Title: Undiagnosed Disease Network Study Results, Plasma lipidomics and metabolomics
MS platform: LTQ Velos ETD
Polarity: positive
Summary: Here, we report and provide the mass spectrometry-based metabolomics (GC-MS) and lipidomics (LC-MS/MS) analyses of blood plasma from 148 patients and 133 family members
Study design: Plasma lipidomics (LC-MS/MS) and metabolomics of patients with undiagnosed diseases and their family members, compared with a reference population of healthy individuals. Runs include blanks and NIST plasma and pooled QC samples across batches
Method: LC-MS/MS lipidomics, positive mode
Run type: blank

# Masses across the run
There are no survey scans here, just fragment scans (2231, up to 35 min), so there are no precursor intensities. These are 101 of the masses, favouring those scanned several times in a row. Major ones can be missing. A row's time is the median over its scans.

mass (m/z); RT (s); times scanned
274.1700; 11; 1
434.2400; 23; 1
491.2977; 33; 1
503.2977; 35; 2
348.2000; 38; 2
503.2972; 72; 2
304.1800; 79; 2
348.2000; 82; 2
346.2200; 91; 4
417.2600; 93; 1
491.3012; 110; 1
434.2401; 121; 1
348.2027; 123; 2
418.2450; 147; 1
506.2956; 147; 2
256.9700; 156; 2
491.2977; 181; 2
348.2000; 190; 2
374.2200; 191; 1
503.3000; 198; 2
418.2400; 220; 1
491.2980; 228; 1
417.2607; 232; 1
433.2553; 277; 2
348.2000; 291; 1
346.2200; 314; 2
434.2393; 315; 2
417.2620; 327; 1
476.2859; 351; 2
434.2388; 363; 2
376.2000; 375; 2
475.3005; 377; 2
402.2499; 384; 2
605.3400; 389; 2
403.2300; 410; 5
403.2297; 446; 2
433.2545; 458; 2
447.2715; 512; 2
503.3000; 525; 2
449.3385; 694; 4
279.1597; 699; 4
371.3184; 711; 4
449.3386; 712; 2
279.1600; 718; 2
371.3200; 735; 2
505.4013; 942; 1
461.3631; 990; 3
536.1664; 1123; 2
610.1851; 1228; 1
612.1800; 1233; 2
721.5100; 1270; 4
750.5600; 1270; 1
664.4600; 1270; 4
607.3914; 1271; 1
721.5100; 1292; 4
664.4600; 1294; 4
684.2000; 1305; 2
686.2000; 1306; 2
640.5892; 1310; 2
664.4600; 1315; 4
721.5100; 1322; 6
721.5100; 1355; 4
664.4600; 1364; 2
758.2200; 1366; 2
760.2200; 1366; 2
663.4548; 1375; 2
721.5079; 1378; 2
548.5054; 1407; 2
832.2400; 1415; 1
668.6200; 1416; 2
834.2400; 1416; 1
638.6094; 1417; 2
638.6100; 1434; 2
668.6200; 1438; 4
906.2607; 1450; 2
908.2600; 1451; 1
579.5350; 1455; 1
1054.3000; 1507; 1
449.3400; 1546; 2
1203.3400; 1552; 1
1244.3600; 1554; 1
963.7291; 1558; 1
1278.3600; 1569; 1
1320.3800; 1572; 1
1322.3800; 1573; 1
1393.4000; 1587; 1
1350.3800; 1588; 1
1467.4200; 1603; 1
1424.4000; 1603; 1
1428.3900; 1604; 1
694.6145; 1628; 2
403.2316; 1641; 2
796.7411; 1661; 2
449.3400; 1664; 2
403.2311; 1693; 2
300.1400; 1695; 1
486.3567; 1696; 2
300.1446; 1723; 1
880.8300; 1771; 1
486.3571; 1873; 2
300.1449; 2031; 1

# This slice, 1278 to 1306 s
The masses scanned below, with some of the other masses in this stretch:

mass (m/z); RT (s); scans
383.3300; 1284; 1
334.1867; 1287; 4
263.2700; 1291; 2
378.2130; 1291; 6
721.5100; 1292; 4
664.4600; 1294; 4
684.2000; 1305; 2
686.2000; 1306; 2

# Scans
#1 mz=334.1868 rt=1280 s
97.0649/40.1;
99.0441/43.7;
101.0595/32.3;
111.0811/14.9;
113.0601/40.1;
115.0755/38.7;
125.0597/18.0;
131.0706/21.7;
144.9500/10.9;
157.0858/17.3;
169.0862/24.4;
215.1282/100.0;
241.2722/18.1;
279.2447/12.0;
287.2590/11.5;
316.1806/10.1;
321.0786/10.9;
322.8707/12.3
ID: Tentative composition C15H28NO7+. This spectrum alone may not be enough to confirm it. Confidence 0.80.
Assigned peaks: 215.1282 = C11H19O4+ (loss of C4H9NO3); 169.0862 = C9H13O3+ (loss of C6H15NO4); 157.0858 = C8H13O3+ (loss of C7H15NO4); 131.0706 = C6H11O3+; 125.0597 = C7H9O2+; 115.0755 = C6H11O2+; 113.0601 = C6H9O2+; 111.0811 = C7H11O+; 101.0595 = C5H9O2+; 99.0441 = C5H7O2+; 97.0649 = C6H9O+

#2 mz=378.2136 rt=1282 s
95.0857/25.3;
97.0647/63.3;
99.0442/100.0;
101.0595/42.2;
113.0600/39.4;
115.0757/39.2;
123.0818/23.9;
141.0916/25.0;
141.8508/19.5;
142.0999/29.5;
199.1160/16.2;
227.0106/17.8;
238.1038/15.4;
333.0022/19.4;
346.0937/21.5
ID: Low-mass fragments fit 141.0916 C8H13O2+, 115.0757 C6H11O2+, 113.0600 C6H9O2+, 99.0442 C5H7O2+, 97.0647 C6H9O+, 95.0857 C7H11+. Tentative formulas, best first: C17H32NO8+, score 0.41. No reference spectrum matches.

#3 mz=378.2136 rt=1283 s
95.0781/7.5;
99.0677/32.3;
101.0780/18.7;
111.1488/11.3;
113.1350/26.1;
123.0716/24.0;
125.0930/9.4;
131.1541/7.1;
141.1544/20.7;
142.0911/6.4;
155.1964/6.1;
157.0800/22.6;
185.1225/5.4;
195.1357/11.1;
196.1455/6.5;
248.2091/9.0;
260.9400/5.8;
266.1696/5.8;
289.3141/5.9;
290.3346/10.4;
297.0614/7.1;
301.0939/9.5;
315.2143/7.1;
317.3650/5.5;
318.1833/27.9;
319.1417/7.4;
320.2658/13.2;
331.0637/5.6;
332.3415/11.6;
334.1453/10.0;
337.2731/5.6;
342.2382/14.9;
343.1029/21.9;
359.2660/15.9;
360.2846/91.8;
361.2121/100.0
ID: Precursor loses HCl to 342.2382. Low-mass fragments fit 131.1541 C7H19N2+. No formula scored well. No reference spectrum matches.

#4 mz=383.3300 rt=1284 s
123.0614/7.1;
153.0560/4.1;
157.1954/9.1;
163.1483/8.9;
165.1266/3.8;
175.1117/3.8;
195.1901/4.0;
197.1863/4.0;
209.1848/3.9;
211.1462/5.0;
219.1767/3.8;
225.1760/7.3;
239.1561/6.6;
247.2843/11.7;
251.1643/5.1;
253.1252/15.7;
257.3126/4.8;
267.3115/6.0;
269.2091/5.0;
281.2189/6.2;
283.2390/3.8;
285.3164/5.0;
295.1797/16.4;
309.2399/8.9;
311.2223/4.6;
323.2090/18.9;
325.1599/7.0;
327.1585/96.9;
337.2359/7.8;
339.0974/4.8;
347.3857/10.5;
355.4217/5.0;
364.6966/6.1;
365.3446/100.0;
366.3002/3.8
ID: Low-mass fragments fit 163.1483 C12H19+, 157.1954 C11H25+. No formula scored well. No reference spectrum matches.

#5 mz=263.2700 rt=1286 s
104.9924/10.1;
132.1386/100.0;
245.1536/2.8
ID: Tentative composition C14H35N2O2+. Confidence 0.74.
Assigned peaks: 132.1386 = C7H18NO+ (loss of C7H17NO)

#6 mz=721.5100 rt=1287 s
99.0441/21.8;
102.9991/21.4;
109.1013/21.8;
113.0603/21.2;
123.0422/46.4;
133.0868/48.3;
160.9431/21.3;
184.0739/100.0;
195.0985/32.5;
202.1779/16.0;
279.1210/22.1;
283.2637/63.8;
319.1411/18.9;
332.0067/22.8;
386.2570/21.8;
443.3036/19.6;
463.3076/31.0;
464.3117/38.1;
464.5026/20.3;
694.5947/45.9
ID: Low-mass fragments fit 133.0868 C6H13O3+, 113.0603 C6H9O2+, 109.1013 C8H13+, 99.0441 C5H7O2+. Possible markers: 133.0868 (polyethylene glycol unit). No formula scored well. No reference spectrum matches.

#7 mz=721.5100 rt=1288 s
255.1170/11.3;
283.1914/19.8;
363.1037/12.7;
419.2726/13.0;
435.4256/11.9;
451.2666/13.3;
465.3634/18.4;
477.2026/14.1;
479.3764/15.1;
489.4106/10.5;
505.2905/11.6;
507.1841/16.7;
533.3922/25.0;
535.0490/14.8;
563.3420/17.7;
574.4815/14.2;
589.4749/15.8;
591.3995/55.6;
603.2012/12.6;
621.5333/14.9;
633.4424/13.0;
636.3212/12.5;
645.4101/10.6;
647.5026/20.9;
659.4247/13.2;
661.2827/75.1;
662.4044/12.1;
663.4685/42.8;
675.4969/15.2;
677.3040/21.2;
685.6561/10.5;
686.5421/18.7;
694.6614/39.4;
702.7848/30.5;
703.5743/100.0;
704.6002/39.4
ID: Tentative composition C38H73O12+. This scan alone may not settle the call.

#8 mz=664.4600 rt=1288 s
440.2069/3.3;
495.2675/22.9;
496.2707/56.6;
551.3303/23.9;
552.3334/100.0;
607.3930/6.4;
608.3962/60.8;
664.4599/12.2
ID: Precursor loses C4H8 to 608.3962. Tentative formulas, best first: C41H62NO6+, score 0.10. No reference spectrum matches.

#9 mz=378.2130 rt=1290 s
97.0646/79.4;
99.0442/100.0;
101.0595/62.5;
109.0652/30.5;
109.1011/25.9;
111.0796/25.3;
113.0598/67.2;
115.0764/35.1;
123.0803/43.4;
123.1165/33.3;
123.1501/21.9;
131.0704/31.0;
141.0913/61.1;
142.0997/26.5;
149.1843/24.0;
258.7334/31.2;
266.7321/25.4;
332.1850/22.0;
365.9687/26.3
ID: Tentative composition C17H32NO8+. This scan alone may not settle the call. Confidence 0.78.
Assigned peaks: 141.0913 = C8H13O2+; 131.0704 = C6H11O3+; 123.1165 = C9H15+; 123.0803 = C8H11O+; 115.0764 = C6H11O2+; 113.0598 = C6H9O2+; 109.1011 = C8H13+; 109.0652 = C7H9O+; 101.0595 = C5H9O2+; 99.0442 = C5H7O2+; 97.0646 = C6H9O+

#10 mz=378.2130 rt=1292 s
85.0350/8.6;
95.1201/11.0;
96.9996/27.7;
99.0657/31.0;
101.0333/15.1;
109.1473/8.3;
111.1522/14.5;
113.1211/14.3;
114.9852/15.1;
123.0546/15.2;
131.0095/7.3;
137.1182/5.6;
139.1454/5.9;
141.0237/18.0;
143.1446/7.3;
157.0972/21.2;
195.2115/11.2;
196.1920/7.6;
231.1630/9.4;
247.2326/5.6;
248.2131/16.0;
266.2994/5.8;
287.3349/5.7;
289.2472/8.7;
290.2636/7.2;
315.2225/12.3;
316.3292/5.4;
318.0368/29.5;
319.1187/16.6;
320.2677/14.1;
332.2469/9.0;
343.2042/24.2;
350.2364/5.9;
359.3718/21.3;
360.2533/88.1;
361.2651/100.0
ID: Tentative composition C17H32NO8+. This scan alone may not settle the call.

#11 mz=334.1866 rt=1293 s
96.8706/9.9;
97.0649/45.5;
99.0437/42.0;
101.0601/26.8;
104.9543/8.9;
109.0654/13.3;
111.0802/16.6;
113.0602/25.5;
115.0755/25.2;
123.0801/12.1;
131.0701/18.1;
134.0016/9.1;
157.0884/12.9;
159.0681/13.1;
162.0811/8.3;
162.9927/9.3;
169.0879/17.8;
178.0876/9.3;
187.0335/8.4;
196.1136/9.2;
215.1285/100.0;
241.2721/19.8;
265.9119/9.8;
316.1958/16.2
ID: Tentative composition C15H28NO7+. This spectrum alone may not be enough to confirm it. Confidence 0.81.
Assigned peaks: 215.1285 = C11H19O4+ (loss of C4H9NO3); 159.0681 = C10H9NO+•; 157.0884 = C11H11N+•; 131.0701 = C6H11O3+; 123.0801 = C8H11O+; 115.0755 = C6H11O2+; 113.0602 = C6H9O2+; 111.0802 = C7H11O+; 109.0654 = C7H9O+; 101.0601 = C5H9O2+; 99.0437 = C5H7O2+; 97.0649 = C6H9O+

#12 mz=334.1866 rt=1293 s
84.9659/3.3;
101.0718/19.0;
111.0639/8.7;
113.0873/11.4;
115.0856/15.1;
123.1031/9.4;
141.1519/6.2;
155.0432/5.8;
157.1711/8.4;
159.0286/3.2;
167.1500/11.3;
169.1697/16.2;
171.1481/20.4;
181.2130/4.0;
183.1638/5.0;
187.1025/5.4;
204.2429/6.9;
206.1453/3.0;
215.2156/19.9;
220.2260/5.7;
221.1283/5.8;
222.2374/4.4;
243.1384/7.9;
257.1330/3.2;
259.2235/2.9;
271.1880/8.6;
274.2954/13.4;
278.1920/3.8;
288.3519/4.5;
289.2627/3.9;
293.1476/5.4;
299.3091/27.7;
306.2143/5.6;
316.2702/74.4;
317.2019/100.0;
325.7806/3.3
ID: Low-mass fragments fit 169.1697 C10H21N2+, 101.0718 C4H9N2O+. No formula scored well. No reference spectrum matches.

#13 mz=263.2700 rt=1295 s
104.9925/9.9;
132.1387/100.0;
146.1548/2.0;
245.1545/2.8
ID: Tentative composition C14H35N2O2+. Confidence 0.74.
Assigned peaks: 132.1387 = C7H18NO+ (loss of C7H17NO)

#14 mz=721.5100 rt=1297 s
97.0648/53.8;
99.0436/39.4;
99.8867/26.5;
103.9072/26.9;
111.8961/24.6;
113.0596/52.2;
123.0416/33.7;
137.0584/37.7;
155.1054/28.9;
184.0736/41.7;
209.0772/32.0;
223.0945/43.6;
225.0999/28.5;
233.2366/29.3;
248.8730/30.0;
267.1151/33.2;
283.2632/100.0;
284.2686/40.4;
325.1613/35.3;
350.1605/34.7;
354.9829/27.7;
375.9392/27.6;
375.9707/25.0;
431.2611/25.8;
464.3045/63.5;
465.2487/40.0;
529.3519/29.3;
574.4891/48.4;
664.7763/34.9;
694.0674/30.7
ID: Low-mass fragments fit 113.0596 C6H9O2+, 97.0648 C6H9O+. No formula scored well. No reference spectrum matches.

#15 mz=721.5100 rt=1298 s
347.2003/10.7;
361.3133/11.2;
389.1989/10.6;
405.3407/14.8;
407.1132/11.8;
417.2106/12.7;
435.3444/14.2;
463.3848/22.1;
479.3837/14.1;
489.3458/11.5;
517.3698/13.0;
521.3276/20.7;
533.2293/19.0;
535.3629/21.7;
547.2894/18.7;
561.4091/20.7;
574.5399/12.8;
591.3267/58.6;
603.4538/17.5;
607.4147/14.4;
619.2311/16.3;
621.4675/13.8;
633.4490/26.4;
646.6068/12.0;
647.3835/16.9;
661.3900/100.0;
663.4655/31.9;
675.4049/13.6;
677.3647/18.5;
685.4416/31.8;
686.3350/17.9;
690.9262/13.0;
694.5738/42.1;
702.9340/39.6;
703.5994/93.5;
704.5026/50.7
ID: Tentative composition C38H73O12+. This scan alone may not settle the call.

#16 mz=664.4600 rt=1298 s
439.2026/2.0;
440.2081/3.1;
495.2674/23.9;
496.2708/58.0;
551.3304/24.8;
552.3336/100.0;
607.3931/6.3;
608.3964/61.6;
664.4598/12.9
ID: Tentative composition C42H64O4P+. What was isolated is the M+1 isotope of that ion.

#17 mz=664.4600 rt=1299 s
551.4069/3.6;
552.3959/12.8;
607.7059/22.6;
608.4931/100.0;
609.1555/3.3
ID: Tentative composition C42H64O4P+. What was isolated is the M+1 isotope of that ion.

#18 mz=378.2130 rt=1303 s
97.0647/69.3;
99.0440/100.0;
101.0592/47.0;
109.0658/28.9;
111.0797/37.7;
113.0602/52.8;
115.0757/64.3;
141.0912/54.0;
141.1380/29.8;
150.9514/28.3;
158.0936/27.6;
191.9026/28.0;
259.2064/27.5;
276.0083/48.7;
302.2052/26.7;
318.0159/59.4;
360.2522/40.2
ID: Tentative composition C17H32NO8+. This scan alone may not settle the call. Confidence 0.79.
Assigned peaks: 141.0912 = C8H13O2+; 115.0757 = C6H11O2+; 113.0602 = C6H9O2+; 111.0797 = C7H11O+; 109.0658 = C7H9O+; 101.0592 = C5H9O2+; 99.0440 = C5H7O2+; 97.0647 = C6H9O+

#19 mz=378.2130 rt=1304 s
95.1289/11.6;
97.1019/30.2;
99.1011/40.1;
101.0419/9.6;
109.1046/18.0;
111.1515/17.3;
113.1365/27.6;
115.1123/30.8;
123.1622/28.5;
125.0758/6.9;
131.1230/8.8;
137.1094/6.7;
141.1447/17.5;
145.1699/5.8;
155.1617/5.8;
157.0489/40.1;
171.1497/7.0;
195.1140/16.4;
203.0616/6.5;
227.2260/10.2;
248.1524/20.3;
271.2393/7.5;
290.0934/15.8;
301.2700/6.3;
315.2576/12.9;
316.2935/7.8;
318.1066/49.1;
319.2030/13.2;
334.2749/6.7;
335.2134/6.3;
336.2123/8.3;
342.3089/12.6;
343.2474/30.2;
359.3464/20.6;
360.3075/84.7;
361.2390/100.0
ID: Tentative composition C17H32NO8+. This scan alone may not settle the call.

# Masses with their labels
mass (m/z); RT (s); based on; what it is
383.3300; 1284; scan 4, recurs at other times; unassigned (perhaps background, or a peak's tail)
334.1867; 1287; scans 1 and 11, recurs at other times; tentatively C15H28NO7+ (perhaps background, or a peak's tail)
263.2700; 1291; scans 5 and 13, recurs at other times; tentatively C14H35N2O2+ (perhaps background, or a peak's tail)
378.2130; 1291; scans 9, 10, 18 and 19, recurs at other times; tentatively C17H32NO8+ (perhaps background, or a peak's tail)
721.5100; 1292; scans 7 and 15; tentatively C38H73O12+
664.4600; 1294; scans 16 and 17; perhaps an isotope peak of C42H64O4P+
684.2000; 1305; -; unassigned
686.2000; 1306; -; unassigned